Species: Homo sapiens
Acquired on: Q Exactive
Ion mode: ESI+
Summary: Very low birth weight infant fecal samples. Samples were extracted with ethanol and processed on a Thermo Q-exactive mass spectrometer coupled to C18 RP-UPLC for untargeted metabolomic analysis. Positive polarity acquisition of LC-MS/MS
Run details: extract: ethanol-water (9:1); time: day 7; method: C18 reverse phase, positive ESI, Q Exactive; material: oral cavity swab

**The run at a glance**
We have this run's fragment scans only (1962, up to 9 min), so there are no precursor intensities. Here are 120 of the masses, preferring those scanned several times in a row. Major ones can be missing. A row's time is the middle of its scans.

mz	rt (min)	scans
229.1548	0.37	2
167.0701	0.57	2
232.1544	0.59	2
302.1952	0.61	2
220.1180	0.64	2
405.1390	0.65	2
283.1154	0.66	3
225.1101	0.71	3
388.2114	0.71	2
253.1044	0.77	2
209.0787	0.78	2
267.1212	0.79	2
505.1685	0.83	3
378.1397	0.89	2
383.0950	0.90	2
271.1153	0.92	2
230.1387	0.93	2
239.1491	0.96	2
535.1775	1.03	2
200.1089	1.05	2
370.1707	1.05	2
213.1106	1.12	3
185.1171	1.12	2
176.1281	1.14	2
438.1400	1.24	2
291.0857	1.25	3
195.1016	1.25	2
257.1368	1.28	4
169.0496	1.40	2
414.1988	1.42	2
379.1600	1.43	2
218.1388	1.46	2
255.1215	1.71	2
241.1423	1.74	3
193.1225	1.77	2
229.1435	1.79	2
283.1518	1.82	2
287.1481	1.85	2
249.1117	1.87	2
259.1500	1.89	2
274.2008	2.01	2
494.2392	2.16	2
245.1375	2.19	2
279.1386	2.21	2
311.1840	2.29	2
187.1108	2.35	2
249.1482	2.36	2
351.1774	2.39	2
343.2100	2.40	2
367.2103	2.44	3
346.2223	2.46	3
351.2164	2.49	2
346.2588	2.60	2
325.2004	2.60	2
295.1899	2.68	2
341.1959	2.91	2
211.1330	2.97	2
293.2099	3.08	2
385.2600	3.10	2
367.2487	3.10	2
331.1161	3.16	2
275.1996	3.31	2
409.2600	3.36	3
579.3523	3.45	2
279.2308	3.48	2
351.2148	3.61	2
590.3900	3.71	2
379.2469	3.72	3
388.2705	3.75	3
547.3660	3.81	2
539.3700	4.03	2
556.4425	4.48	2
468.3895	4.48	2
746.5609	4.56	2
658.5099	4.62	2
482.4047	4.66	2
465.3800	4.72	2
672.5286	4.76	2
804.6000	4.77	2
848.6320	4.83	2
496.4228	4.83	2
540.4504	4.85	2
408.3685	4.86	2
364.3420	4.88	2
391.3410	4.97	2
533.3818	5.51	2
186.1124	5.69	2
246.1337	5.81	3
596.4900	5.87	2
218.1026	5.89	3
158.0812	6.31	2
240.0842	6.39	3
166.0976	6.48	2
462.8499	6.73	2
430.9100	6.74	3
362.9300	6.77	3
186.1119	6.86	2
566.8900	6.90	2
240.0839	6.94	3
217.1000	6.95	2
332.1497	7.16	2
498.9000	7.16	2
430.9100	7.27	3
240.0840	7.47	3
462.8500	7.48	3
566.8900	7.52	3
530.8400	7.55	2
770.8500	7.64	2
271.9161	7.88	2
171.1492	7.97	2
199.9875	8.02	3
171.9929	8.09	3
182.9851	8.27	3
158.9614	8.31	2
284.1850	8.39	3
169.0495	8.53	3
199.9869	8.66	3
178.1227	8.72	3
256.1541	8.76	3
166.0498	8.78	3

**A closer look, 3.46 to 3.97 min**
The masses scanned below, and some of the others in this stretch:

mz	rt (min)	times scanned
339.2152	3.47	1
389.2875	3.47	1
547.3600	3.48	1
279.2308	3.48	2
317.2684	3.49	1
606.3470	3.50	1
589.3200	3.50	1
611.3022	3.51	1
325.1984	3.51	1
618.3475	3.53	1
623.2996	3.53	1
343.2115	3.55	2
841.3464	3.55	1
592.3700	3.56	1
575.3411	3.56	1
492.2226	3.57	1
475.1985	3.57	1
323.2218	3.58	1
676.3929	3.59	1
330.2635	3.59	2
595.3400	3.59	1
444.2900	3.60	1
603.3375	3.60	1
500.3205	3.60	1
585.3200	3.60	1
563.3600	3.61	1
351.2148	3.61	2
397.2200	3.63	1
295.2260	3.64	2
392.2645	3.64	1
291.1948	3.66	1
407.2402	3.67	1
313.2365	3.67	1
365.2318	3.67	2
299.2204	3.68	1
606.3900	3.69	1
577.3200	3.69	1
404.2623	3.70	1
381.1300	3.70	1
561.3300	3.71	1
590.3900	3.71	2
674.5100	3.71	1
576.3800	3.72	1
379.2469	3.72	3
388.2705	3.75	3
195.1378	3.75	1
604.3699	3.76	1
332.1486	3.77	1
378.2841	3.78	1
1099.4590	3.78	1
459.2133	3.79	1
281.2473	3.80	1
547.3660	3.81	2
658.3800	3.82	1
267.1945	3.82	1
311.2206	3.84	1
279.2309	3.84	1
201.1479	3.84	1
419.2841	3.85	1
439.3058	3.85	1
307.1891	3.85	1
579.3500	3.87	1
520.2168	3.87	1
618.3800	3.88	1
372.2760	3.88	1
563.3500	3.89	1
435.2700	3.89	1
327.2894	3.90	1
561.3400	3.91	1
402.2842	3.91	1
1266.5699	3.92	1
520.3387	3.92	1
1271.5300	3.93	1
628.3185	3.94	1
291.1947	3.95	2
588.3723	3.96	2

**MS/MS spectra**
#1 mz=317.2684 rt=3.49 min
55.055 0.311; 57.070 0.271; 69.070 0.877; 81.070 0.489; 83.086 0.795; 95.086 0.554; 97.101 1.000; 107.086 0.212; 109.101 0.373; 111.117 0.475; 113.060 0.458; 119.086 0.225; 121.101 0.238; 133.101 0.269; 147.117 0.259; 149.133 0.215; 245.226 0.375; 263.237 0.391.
Likely 9,10-Dihydroxystearic acid, CCCCCCCCC(O)C(O)CCCCCCCC(=O)O or a close isomer (C18H36O4, [M+H]+). Likely class: Fatty Acyls.
Annotated peaks:
- m/z 55.055 C4H7+
- m/z 57.070 C4H9+
- m/z 69.070 C5H9+
- m/z 81.070 C6H9+
- m/z 83.086 C6H11+
- m/z 95.086 C7H11+
- m/z 97.101 C7H13+
- m/z 107.086 C8H11+
- m/z 109.101 C8H13+
- m/z 111.117 C8H15+
- m/z 113.060 C6H9O2+
- m/z 119.086 C9H11+
- m/z 147.117 C11H15+
- m/z 149.133 C11H17+
- m/z 245.226 C18H29+
- m/z 263.237 C18H31O+ (loss of 3 H2O)

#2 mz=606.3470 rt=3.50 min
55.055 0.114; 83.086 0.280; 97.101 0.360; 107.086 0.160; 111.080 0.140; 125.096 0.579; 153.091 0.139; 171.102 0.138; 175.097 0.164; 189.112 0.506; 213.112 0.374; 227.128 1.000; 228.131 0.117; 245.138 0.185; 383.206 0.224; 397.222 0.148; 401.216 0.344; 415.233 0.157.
Tentative composition C29H52NO12+.
Annotated peaks:
- m/z 55.055 C4H7+
- m/z 83.086 C6H11+
- m/z 97.101 C7H13+
- m/z 107.086 C8H11+
- m/z 111.080 C7H11O+
- m/z 153.091 C9H13O2+
- m/z 171.102 C9H15O3+
- m/z 175.097 C8H15O4+
- m/z 189.112 C9H17O4+
- m/z 213.112 C11H17O4+
- m/z 227.128 C12H19O4+
- m/z 245.138 C12H21O5+
- m/z 383.206 C20H31O7+
- m/z 397.222 C21H33O7+
- m/z 401.216 C20H33O8+
- m/z 415.233 C21H35O8+

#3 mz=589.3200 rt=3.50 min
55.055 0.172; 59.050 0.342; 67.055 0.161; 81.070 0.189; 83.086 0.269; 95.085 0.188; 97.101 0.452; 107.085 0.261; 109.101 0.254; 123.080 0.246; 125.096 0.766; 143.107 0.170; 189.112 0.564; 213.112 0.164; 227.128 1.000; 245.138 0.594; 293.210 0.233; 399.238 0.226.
Tentative composition C29H49O12+.
Annotated peaks:
- m/z 55.055 C4H7+
- m/z 59.050 C3H7O+
- m/z 67.055 C5H7+
- m/z 81.070 C6H9+
- m/z 83.086 C6H11+
- m/z 95.085 C7H11+
- m/z 97.101 C7H13+
- m/z 107.085 C8H11+
- m/z 109.101 C8H13+
- m/z 143.107 C8H15O2+
- m/z 189.112 C9H17O4+
- m/z 213.112 C11H17O4+
- m/z 227.128 C12H19O4+
- m/z 245.138 C12H21O5+
- m/z 293.210 C18H29O3+
- m/z 399.238 C21H35O7+

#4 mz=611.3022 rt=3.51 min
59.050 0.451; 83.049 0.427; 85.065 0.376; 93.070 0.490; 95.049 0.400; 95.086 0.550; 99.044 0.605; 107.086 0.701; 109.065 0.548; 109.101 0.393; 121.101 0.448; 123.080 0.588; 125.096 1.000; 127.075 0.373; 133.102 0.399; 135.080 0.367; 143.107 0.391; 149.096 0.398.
Tentative composition C29H48NaO12+.
Annotated peaks:
- m/z 59.050 C3H7O+
- m/z 83.049 C5H7O+
- m/z 85.065 C5H9O+
- m/z 93.070 C7H9+
- m/z 95.049 C6H7O+
- m/z 95.086 C7H11+
- m/z 99.044 C5H7O2+
- m/z 107.086 C8H11+
- m/z 109.065 C7H9O+
- m/z 109.101 C8H13+
- m/z 127.075 C7H11O2+
- m/z 143.107 C8H15O2+
- m/z 149.096 C10H13O+

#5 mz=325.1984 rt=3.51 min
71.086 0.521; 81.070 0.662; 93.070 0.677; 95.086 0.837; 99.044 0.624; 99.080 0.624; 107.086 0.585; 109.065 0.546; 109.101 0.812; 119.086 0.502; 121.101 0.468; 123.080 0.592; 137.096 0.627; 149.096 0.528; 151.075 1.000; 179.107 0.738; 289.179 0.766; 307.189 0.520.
Composition C18H29O5+; not identified further.
Annotated peaks:
- m/z 71.086 C5H11+
- m/z 81.070 C6H9+
- m/z 93.070 C7H9+
- m/z 95.086 C7H11+
- m/z 99.044 C5H7O2+
- m/z 99.080 C6H11O+
- m/z 107.086 C8H11+
- m/z 109.065 C7H9O+
- m/z 109.101 C8H13+
- m/z 119.086 C9H11+
- m/z 137.096 C9H13O+
- m/z 149.096 C10H13O+
- m/z 151.075 C9H11O2+
- m/z 179.107 C11H15O2+
- m/z 289.179 C18H25O3+ (loss of 2 H2O)
- m/z 307.189 C18H27O4+ (loss of H2O)

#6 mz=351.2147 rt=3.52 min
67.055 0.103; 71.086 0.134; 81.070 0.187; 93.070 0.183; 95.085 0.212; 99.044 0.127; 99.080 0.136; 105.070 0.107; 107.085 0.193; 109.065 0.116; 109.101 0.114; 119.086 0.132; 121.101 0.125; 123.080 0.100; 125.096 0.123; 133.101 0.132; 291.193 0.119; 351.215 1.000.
Tentative composition C18H32NaO5+.
Annotated peaks:
- m/z 67.055 C5H7+
- m/z 71.086 C5H11+
- m/z 81.070 C6H9+
- m/z 93.070 C7H9+
- m/z 95.085 C7H11+
- m/z 99.044 C5H7O2+
- m/z 99.080 C6H11O+
- m/z 105.070 C8H9+
- m/z 107.085 C8H11+
- m/z 109.065 C7H9O+
- m/z 109.101 C8H13+
- m/z 119.086 C9H11+
- m/z 291.193 C16H28NaO3+ (loss of C2H4O2)
- m/z 351.215 C18H32NaO5+ (precursor)

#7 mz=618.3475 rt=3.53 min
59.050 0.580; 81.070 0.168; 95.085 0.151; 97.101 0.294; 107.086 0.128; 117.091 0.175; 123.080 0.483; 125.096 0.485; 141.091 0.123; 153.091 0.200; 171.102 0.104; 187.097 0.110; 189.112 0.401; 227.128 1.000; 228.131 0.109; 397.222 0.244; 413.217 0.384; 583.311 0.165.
Tentative composition C30H52NO12+. Another ion of the same compound would help confirm this.
Annotated peaks:
- m/z 59.050 C3H7O+
- m/z 81.070 C6H9+
- m/z 95.085 C7H11+
- m/z 97.101 C7H13+
- m/z 107.086 C8H11+
- m/z 117.091 C6H13O2+
- m/z 141.091 C8H13O2+
- m/z 153.091 C9H13O2+
- m/z 171.102 C9H15O3+
- m/z 187.097 C9H15O4+
- m/z 189.112 C9H17O4+
- m/z 227.128 C12H19O4+
- m/z 397.222 C21H33O7+
- m/z 413.217 C21H33O8+
- m/z 583.311 C30H47O11+ (loss of H2O + NH3)

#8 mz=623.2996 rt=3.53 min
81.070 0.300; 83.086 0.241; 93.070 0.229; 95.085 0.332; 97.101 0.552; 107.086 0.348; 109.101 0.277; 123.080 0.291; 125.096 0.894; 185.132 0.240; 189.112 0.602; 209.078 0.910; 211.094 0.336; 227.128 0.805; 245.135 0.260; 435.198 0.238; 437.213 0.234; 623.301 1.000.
Fragments with one fitting formula: 109.101 C8H13+, 107.086 C8H11+, 97.101 C7H13+, 95.085 C7H11+, 93.070 C7H9+, 83.086 C6H11+, 81.070 C6H9+.

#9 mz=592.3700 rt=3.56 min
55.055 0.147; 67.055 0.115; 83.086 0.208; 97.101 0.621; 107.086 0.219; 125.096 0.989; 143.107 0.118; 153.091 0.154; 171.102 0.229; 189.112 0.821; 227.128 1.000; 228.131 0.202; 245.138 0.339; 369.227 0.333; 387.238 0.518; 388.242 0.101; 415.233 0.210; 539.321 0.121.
Likely formula C29H50O11 ([M+NH4]+, ion C29H54NO11+).
Annotated peaks:
- m/z 55.055 C4H7+
- m/z 67.055 C5H7+
- m/z 83.086 C6H11+
- m/z 97.101 C7H13+
- m/z 107.086 C8H11+
- m/z 143.107 C8H15O2+
- m/z 153.091 C9H13O2+
- m/z 171.102 C9H15O3+
- m/z 189.112 C9H17O4+
- m/z 227.128 C12H19O4+
- m/z 245.138 C12H21O5+
- m/z 369.227 C20H33O6+
- m/z 387.238 C20H35O7+
- m/z 415.233 C21H35O8+
- m/z 539.321 C29H47O9+ (loss of 2 H2O + NH3)

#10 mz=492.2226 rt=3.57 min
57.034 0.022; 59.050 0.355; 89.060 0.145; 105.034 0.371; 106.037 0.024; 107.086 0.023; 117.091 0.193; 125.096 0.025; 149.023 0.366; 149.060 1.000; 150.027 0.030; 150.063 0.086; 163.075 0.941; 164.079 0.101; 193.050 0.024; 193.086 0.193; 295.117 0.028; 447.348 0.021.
Likely formula C25H30O9 ([M+NH4]+, ion C25H34NO9+). Likely class: Benzene and substituted derivatives.
Annotated peaks:
- m/z 59.050 C3H7O+
- m/z 89.060 C4H9O2+
- m/z 105.034 C7H5O+
- m/z 117.091 C6H13O2+
- m/z 149.023 C8H5O3+
- m/z 149.060 C9H9O2+
- m/z 163.075 C10H11O2+
- m/z 193.086 C11H13O3+

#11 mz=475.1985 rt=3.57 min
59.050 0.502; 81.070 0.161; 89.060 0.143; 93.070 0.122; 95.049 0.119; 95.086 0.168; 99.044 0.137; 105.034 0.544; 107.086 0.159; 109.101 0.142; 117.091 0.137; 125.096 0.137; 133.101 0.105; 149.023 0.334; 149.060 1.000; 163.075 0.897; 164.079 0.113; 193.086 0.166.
Elutes with scan 10, and the two masses fit one molecule, C25H30O9, as [M+NH4]+ there and [M+H]+ here. [M+H]+ of C25H30O9; a weak lead is O=C(OCCOCCOCCOCCOCCOC(=O)c1ccccc1)C(=O)c1ccccc1 or something close to it.
Ranked candidates for C25H30O9 [M+H]+:
- O=C(OCCOCCOCCOCCOCCOC(=O)c1ccccc1)C(=O)c1ccccc1, p=0.16
- none of these, p=0.84
Annotated peaks:
- m/z 59.050 C3H7O+
- m/z 81.070 C6H9+
- m/z 89.060 C4H9O2+
- m/z 93.070 C7H9+
- m/z 95.049 C6H7O+
- m/z 95.086 C7H11+
- m/z 99.044 C5H7O2+
- m/z 105.034 C7H5O+
- m/z 107.086 C8H11+
- m/z 109.101 C8H13+
- m/z 117.091 C6H13O2+
- m/z 149.023 C8H5O3+
- m/z 149.060 C9H9O2+
- m/z 163.075 C10H11O2+
- m/z 193.086 C11H13O3+

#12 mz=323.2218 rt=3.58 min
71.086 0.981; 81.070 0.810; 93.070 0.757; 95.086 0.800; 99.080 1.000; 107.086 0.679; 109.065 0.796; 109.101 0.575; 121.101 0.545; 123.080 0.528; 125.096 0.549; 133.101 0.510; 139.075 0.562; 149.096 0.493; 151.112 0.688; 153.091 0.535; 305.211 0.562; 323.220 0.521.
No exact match. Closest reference: FA 18:3;O2 ([M+H-H2O]+ 293.2111), shifted by +30.0106 (+CH2O). Ion formula C19H31O4+. The formula is firmer than the structure.
Annotated peaks:
- m/z 81.070 C6H9+
- m/z 93.070 C7H9+
- m/z 95.086 C7H11+
- m/z 99.080 C6H11O+
- m/z 107.086 C8H11+
- m/z 109.065 C7H9O+
- m/z 109.101 C8H13+
- m/z 139.075 C8H11O2+
- m/z 149.096 C10H13O+
- m/z 151.112 C10H15O+
- m/z 153.091 C9H13O2+
- m/z 305.211 C19H29O3+ (loss of H2O)
- m/z 323.220 C19H31O4+ (precursor)

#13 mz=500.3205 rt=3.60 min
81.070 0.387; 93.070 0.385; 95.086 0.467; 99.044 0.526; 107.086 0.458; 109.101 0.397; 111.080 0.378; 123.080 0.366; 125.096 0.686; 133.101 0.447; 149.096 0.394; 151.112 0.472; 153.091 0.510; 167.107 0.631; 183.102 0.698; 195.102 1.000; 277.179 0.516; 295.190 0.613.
Likely formula C26H42O8 ([M+NH4]+, ion C26H46NO8+).
Annotated peaks:
- m/z 81.070 C6H9+
- m/z 93.070 C7H9+
- m/z 95.086 C7H11+
- m/z 99.044 C5H7O2+
- m/z 107.086 C8H11+
- m/z 109.101 C8H13+
- m/z 111.080 C7H11O+
- m/z 149.096 C10H13O+
- m/z 151.112 C10H15O+
- m/z 153.091 C9H13O2+
- m/z 167.107 C10H15O2+
- m/z 183.102 C10H15O3+
- m/z 195.102 C11H15O3+
- m/z 277.179 C17H25O3+
- m/z 295.190 C17H27O4+

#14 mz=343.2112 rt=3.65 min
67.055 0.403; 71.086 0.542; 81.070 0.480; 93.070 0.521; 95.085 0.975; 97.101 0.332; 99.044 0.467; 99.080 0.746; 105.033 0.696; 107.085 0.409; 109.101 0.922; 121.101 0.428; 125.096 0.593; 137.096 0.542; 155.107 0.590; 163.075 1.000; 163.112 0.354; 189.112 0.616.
Composition C18H31O6+; not identified further.
Annotated peaks:
- m/z 67.055 C5H7+
- m/z 71.086 C5H11+
- m/z 81.070 C6H9+
- m/z 93.070 C7H9+
- m/z 95.085 C7H11+
- m/z 97.101 C7H13+
- m/z 99.044 C5H7O2+
- m/z 99.080 C6H11O+
- m/z 105.033 C7H5O+
- m/z 107.085 C8H11+
- m/z 109.101 C8H13+
- m/z 137.096 C9H13O+
- m/z 155.107 C9H15O2+
- m/z 163.075 C10H11O2+
- m/z 163.112 C11H15O+
- m/z 189.112 C9H17O4+

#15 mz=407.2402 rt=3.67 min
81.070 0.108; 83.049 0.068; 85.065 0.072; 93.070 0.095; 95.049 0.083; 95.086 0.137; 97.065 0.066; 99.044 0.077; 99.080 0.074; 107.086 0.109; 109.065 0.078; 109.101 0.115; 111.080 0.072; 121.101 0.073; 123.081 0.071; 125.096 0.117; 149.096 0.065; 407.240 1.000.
Tentative composition C21H36NaO6+. Another ion of the same compound would help confirm this.
Annotated peaks:
- m/z 81.070 C6H9+
- m/z 83.049 C5H7O+
- m/z 85.065 C5H9O+
- m/z 93.070 C7H9+
- m/z 95.049 C6H7O+
- m/z 95.086 C7H11+
- m/z 97.065 C6H9O+
- m/z 99.044 C5H7O2+
- m/z 99.080 C6H11O+
- m/z 107.086 C8H11+
- m/z 109.065 C7H9O+
- m/z 109.101 C8H13+
- m/z 111.080 C7H11O+
- m/z 149.096 C10H13O+
- m/z 407.240 C21H36NaO6+ (precursor)

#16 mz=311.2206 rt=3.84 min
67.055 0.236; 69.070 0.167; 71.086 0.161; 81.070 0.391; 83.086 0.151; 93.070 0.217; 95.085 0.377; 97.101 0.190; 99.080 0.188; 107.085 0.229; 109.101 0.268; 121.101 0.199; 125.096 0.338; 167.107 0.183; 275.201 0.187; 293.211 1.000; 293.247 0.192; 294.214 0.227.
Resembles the [M+H]+ spectrum of FA 18:2;O (m/z 297.2424); the precursor differs by +O -H2. So [M+H]+ of C18H30O4. The formula is firmer than the structure.
Annotated peaks:
- m/z 67.055 C5H7+
- m/z 69.070 C5H9+
- m/z 71.086 C5H11+
- m/z 81.070 C6H9+
- m/z 83.086 C6H11+
- m/z 93.070 C7H9+
- m/z 95.085 C7H11+
- m/z 97.101 C7H13+
- m/z 99.080 C6H11O+
- m/z 107.085 C8H11+
- m/z 109.101 C8H13+
- m/z 167.107 C10H15O2+
- m/z 275.201 C18H27O2+ (loss of 2 H2O)
- m/z 293.211 C18H29O3+ (loss of H2O)

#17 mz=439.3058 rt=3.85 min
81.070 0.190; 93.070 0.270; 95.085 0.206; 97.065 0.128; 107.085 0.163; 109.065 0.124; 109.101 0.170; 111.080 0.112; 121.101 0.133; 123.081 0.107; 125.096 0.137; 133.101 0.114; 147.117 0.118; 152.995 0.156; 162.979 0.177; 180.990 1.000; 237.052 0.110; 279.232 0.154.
Likely formula C25H42O6 ([M+H]+, ion C25H43O6+).
Ranked candidates for C25H42O6 [M+H]+:
- Herboxidiene, COC(C(C)O)C(C)C1OC1(C)CC(C)C=CC=C(C)C1OC(CC(=O)O)CCC1C, p=0.38
- none of these, p=0.62
Annotated peaks:
- m/z 81.070 C6H9+
- m/z 93.070 C7H9+
- m/z 95.085 C7H11+
- m/z 97.065 C6H9O+
- m/z 107.085 C8H11+
- m/z 109.065 C7H9O+
- m/z 109.101 C8H13+
- m/z 111.080 C7H11O+
- m/z 147.117 C11H15+
- m/z 279.232 C18H31O2+

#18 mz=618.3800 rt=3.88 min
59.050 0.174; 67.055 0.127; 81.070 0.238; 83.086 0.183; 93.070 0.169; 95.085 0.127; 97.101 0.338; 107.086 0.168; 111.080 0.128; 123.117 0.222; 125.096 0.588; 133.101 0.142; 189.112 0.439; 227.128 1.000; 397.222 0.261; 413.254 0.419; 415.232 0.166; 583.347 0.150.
Tentative composition C31H56NO11+.
Annotated peaks:
- m/z 59.050 C3H7O+
- m/z 67.055 C5H7+
- m/z 81.070 C6H9+
- m/z 83.086 C6H11+
- m/z 93.070 C7H9+
- m/z 95.085 C7H11+
- m/z 97.101 C7H13+
- m/z 107.086 C8H11+
- m/z 111.080 C7H11O+
- m/z 123.117 C9H15+
- m/z 189.112 C9H17O4+
- m/z 227.128 C12H19O4+
- m/z 397.222 C21H33O7+
- m/z 413.254 C22H37O7+
- m/z 415.232 C21H35O8+
- m/z 583.347 C31H51O10+ (loss of H2O + NH3)

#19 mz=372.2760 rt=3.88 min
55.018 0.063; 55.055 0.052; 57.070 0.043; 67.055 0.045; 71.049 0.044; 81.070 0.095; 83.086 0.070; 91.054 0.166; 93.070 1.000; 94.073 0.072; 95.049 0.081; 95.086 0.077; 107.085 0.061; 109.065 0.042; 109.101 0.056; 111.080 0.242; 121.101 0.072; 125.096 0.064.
Tentative composition C20H38NO5+.
Annotated peaks:
- m/z 55.018 C3H3O+
- m/z 55.055 C4H7+
- m/z 57.070 C4H9+
- m/z 67.055 C5H7+
- m/z 71.049 C4H7O+
- m/z 81.070 C6H9+
- m/z 83.086 C6H11+
- m/z 91.054 C7H7+
- m/z 93.070 C7H9+
- m/z 95.049 C6H7O+
- m/z 95.086 C7H11+
- m/z 107.085 C8H11+
- m/z 109.065 C7H9O+
- m/z 109.101 C8H13+
- m/z 111.080 C7H11O+

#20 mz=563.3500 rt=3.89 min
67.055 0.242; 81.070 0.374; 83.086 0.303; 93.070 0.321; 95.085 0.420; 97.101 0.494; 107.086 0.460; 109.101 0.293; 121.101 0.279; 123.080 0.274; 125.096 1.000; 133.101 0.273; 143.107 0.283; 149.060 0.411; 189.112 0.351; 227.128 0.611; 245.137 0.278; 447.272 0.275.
Formula candidates: C32H52O6P+, score 0.36. Fragments with one fitting formula: 109.101 C8H13+, 107.086 C8H11+, 97.101 C7H13+, 95.085 C7H11+, 93.070 C7H9+, 83.086 C6H11+, 81.070 C6H9+, 67.055 C5H7+.

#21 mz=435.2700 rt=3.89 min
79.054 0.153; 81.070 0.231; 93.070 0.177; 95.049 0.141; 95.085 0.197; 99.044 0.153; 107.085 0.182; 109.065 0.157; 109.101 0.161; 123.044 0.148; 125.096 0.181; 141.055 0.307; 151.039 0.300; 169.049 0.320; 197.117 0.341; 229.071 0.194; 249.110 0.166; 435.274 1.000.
Tentative composition C23H40NaO6+. Another ion of the same compound would help confirm this.
Annotated peaks:
- m/z 79.054 C6H7+
- m/z 81.070 C6H9+
- m/z 93.070 C7H9+
- m/z 95.049 C6H7O+
- m/z 95.085 C7H11+
- m/z 99.044 C5H7O2+
- m/z 107.085 C8H11+
- m/z 109.065 C7H9O+
- m/z 109.101 C8H13+
- m/z 123.044 C7H7O2+
- m/z 141.055 C7H9O3+
- m/z 151.039 C8H7O3+
- m/z 169.049 C8H9O4+
- m/z 197.117 C11H17O3+
- m/z 229.071 C10H13O6+
- m/z 249.110 C12H18NaO4+
- m/z 435.274 C23H40NaO6+ (precursor)

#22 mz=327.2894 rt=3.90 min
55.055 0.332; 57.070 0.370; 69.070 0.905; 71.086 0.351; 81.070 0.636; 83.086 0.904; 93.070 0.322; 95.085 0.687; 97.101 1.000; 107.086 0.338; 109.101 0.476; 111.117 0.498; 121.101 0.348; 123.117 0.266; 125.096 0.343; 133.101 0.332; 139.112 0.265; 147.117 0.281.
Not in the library, but it fragments like FA 18:2;O offset by +30.0470 = +C2H6. Formula C20H38O3, [M+H]+. The formula is firmer than the structure.
Annotated peaks:
- m/z 55.055 C4H7+
- m/z 57.070 C4H9+
- m/z 69.070 C5H9+
- m/z 71.086 C5H11+
- m/z 81.070 C6H9+
- m/z 83.086 C6H11+
- m/z 93.070 C7H9+
- m/z 95.085 C7H11+
- m/z 97.101 C7H13+
- m/z 107.086 C8H11+
- m/z 109.101 C8H13+
- m/z 111.117 C8H15+
- m/z 123.117 C9H15+
- m/z 139.112 C9H15O+
- m/z 147.117 C11H15+

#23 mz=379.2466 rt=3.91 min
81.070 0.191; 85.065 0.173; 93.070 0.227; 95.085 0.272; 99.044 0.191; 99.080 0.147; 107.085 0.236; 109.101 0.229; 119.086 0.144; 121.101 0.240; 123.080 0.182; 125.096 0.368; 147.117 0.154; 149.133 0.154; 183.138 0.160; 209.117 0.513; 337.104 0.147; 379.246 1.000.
Likely formula C22H34O5 ([M+H]+, ion C22H35O5+). A better scan would help confirm this.
Annotated peaks:
- m/z 81.070 C6H9+
- m/z 85.065 C5H9O+
- m/z 93.070 C7H9+
- m/z 95.085 C7H11+
- m/z 99.044 C5H7O2+
- m/z 99.080 C6H11O+
- m/z 107.085 C8H11+
- m/z 109.101 C8H13+
- m/z 119.086 C9H11+
- m/z 147.117 C11H15+
- m/z 149.133 C11H17+
- m/z 183.138 C11H19O2+
- m/z 209.117 C12H17O3+
- m/z 379.246 C22H35O5+ (precursor)

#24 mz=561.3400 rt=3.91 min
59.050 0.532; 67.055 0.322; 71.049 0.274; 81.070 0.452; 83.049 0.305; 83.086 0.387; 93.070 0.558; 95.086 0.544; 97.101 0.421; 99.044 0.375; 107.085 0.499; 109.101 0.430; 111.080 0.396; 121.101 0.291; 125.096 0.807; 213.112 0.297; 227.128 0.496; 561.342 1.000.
Likely formula C30H50O8 ([M+Na]+, ion C30H50NaO8+). A better scan would help confirm this.
Annotated peaks:
- m/z 59.050 C3H7O+
- m/z 67.055 C5H7+
- m/z 71.049 C4H7O+
- m/z 81.070 C6H9+
- m/z 83.049 C5H7O+
- m/z 83.086 C6H11+
- m/z 93.070 C7H9+
- m/z 95.086 C7H11+
- m/z 97.101 C7H13+
- m/z 99.044 C5H7O2+
- m/z 107.085 C8H11+
- m/z 109.101 C8H13+
- m/z 111.080 C7H11O+
- m/z 213.112 C11H17O4+
- m/z 227.128 C12H19O4+
- m/z 561.342 C30H50NaO8+ (precursor)

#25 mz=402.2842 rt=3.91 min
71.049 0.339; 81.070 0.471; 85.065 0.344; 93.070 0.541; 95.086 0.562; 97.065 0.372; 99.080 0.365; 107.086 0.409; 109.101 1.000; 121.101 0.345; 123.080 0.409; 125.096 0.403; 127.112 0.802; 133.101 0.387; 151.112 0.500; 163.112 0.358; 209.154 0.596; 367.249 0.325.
Likely formula C21H36O6 ([M+NH4]+, ion C21H40NO6+).
Ranked candidates for C21H36O6 [M+NH4]+:
- CCC1OC(=O)C(C)C(=O)C(C)C(O)C(C)CC(C)C(=O)C(C)C(O)C1C, p=0.14
- CCCC1OC(=O)C(C)C(O)C(C)C(=O)C(C)CCC(=O)C(C)C(O)C1C, p=0.09
- none of these, p=0.77
Annotated peaks:
- m/z 71.049 C4H7O+
- m/z 81.070 C6H9+
- m/z 85.065 C5H9O+
- m/z 93.070 C7H9+
- m/z 95.086 C7H11+
- m/z 97.065 C6H9O+
- m/z 99.080 C6H11O+
- m/z 107.086 C8H11+
- m/z 109.101 C8H13+
- m/z 127.112 C8H15O+
- m/z 151.112 C10H15O+
- m/z 163.112 C11H15O+
- m/z 209.154 C13H21O2+
- m/z 367.249 C21H35O5+ (loss of H2O + NH3)

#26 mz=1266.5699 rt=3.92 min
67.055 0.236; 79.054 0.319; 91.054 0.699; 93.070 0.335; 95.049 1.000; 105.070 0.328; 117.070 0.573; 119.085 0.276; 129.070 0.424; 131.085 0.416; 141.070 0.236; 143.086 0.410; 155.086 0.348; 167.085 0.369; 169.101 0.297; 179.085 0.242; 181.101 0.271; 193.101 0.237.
Fragments with one fitting formula: 169.101 C13H13+, 155.086 C12H11+, 143.086 C11H11+, 141.070 C11H9+, 131.085 C10H11+, 129.070 C10H9+, 119.085 C9H11+, 117.070 C9H9+, 105.070 C8H9+, 93.070 C7H9+, 91.054 C7H7+, 79.054 C6H7+, 67.055 C5H7+. Possible markers: 91.054 (benzyl or tropylium).

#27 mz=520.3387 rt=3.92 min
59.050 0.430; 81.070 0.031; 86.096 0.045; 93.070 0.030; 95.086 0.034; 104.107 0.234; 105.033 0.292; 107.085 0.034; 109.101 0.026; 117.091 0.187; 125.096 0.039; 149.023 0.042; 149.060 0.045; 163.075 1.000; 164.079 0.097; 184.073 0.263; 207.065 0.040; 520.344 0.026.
Tentative composition C26H51NO7P+.
Annotated peaks:
- m/z 59.050 C3H7O+
- m/z 86.096 C5H12N+
- m/z 104.107 C5H14NO+
- m/z 105.033 C7H5O+
- m/z 117.091 C6H13O2+
- m/z 149.023 C8H5O3+
- m/z 149.060 C9H9O2+
- m/z 163.075 C10H11O2+
- m/z 184.073 C5H15NO4P+
- m/z 520.344 C26H51NO7P+ (precursor)

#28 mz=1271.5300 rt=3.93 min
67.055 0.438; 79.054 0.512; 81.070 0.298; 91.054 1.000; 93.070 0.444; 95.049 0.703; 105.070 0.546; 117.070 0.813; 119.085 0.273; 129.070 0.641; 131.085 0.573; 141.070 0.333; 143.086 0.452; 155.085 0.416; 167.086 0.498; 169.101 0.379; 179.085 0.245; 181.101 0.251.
Fragments with one fitting formula: 169.101 C13H13+, 155.085 C12H11+, 143.086 C11H11+, 141.070 C11H9+, 131.085 C10H11+, 129.070 C10H9+, 119.085 C9H11+, 117.070 C9H9+, 105.070 C8H9+, 93.070 C7H9+, 91.054 C7H7+, 81.070 C6H9+, 79.054 C6H7+, 67.055 C5H7+. Possible markers: 91.054 (benzyl or tropylium).

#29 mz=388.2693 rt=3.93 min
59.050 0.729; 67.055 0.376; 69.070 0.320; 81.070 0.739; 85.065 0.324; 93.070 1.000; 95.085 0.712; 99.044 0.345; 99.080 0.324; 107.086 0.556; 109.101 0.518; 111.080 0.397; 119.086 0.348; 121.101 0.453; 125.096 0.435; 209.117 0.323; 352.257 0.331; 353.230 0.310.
Likely formula C20H34O6 ([M+NH4]+, ion C20H38NO6+).
Ranked candidates for C20H34O6 [M+NH4]+:
- C=C1CC(C)C(O)C(C)C(O)C(C)C(=O)OC(C)C(C)C(O)C(C)C1=O, p=0.11
- CCC1OC(=O)C(C)C(=O)C(C)C(O)C(C)CCC(=O)C(C)C(O)C1C, p=0.07
- none of these, p=0.82
Annotated peaks:
- m/z 59.050 C3H7O+
- m/z 67.055 C5H7+
- m/z 69.070 C5H9+
- m/z 81.070 C6H9+
- m/z 85.065 C5H9O+
- m/z 93.070 C7H9+
- m/z 95.085 C7H11+
- m/z 99.044 C5H7O2+
- m/z 99.080 C6H11O+
- m/z 107.086 C8H11+
- m/z 109.101 C8H13+
- m/z 111.080 C7H11O+
- m/z 119.086 C9H11+
- m/z 209.117 C12H17O3+
- m/z 353.230 C20H33O5+ (loss of H2O + NH3)

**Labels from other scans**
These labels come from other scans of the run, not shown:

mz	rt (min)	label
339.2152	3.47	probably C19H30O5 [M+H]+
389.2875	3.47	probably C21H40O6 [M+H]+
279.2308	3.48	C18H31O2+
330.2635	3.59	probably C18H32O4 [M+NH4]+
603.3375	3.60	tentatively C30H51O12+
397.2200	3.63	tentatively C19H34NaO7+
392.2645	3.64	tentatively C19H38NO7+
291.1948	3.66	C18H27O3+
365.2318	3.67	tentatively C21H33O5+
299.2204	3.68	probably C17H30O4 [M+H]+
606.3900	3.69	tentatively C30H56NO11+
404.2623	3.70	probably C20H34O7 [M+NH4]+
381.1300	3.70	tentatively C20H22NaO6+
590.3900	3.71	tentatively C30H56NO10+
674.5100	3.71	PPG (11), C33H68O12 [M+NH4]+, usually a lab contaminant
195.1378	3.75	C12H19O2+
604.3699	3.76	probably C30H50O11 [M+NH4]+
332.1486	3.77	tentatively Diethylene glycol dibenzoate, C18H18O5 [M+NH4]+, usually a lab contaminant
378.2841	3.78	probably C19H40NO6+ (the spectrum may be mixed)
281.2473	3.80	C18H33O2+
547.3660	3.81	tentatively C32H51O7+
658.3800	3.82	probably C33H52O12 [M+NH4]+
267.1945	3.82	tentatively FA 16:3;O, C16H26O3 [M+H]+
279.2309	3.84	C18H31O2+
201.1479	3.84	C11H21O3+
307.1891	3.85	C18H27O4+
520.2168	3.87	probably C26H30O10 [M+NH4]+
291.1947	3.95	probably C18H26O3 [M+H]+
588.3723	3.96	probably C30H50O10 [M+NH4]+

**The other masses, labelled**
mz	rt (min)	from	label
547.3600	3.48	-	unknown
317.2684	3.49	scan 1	likely 9,10-Dihydroxystearic acid or an isomer, C18H36O4 [M+H]+
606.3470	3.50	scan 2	tentatively C29H52NO12+
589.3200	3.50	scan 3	tentatively C29H49O12+
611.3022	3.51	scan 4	tentatively C29H48NaO12+
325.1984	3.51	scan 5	C18H29O5+
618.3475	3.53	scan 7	tentatively C30H52NO12+
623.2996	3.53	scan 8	unknown
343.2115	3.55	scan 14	C18H31O6+
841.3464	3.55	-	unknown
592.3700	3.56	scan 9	probably C29H50O11 [M+NH4]+
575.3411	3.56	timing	probably [M+H]+ of the molecule that gives 592.3700 (C29H50O11)
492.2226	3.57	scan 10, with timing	probably [M+NH4]+ of the molecule that gives 475.1985 (C25H30O9), usually a lab contaminant
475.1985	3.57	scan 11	tentatively O=C(OCCOCCOCCOCCOCCOC(=O)c1ccccc1)C(=O)c1ccccc1 or an isomer, C25H30O9 [M+H]+, usually a lab contaminant
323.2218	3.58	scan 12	C19H31O4+
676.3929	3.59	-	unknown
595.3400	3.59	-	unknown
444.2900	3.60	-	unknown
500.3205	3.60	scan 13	probably C26H42O8 [M+NH4]+
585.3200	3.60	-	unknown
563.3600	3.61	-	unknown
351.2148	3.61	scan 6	tentatively C18H32NaO5+
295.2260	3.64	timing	probably [M+H-H2O]+ of the molecule that gives 330.2635 (C18H32O4)
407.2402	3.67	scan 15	tentatively C21H36NaO6+
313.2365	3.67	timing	probably [M+H]+ of the molecule that gives 330.2635 (C18H32O4)
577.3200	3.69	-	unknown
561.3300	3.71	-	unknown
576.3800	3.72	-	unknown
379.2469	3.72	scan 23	probably C22H34O5 [M+H]+
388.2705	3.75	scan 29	probably C20H34O6 [M+NH4]+
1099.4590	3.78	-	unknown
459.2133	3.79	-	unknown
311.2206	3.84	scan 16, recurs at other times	probably C18H30O4 [M+H]+ (perhaps background, or a peak's tail)
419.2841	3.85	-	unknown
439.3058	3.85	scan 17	probably C25H42O6 [M+H]+
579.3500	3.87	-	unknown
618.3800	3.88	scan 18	tentatively C31H56NO11+
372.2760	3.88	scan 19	tentatively C20H38NO5+
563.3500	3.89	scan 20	unknown
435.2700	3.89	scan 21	tentatively C23H40NaO6+
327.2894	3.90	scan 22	probably C20H38O3 [M+H]+
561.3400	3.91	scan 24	probably C30H50O8 [M+Na]+
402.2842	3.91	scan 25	probably C21H36O6 [M+NH4]+
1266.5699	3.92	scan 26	unknown
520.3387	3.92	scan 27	tentatively C26H51NO7P+
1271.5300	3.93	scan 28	unknown
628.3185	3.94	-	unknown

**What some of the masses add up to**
- At 3.56 min, 2 masses probably come from one molecule, C29H50O11: 592.3700 [M+NH4]+ and 575.3411 [M+H]+.
- At 3.57 min, 2 masses probably come from one molecule, tentatively O=C(OCCOCCOCCOCCOCCOC(=O)c1ccccc1)C(=O)c1ccccc1 or an isomer (C25H30O9), usually a lab contaminant: 475.1985 [M+H]+ and 492.2226 [M+NH4]+.
- At 3.59 min, 3 masses probably come from one molecule, C18H32O4: 330.2635 [M+NH4]+, 313.2365 [M+H]+ and 295.2260 [M+H-H2O]+.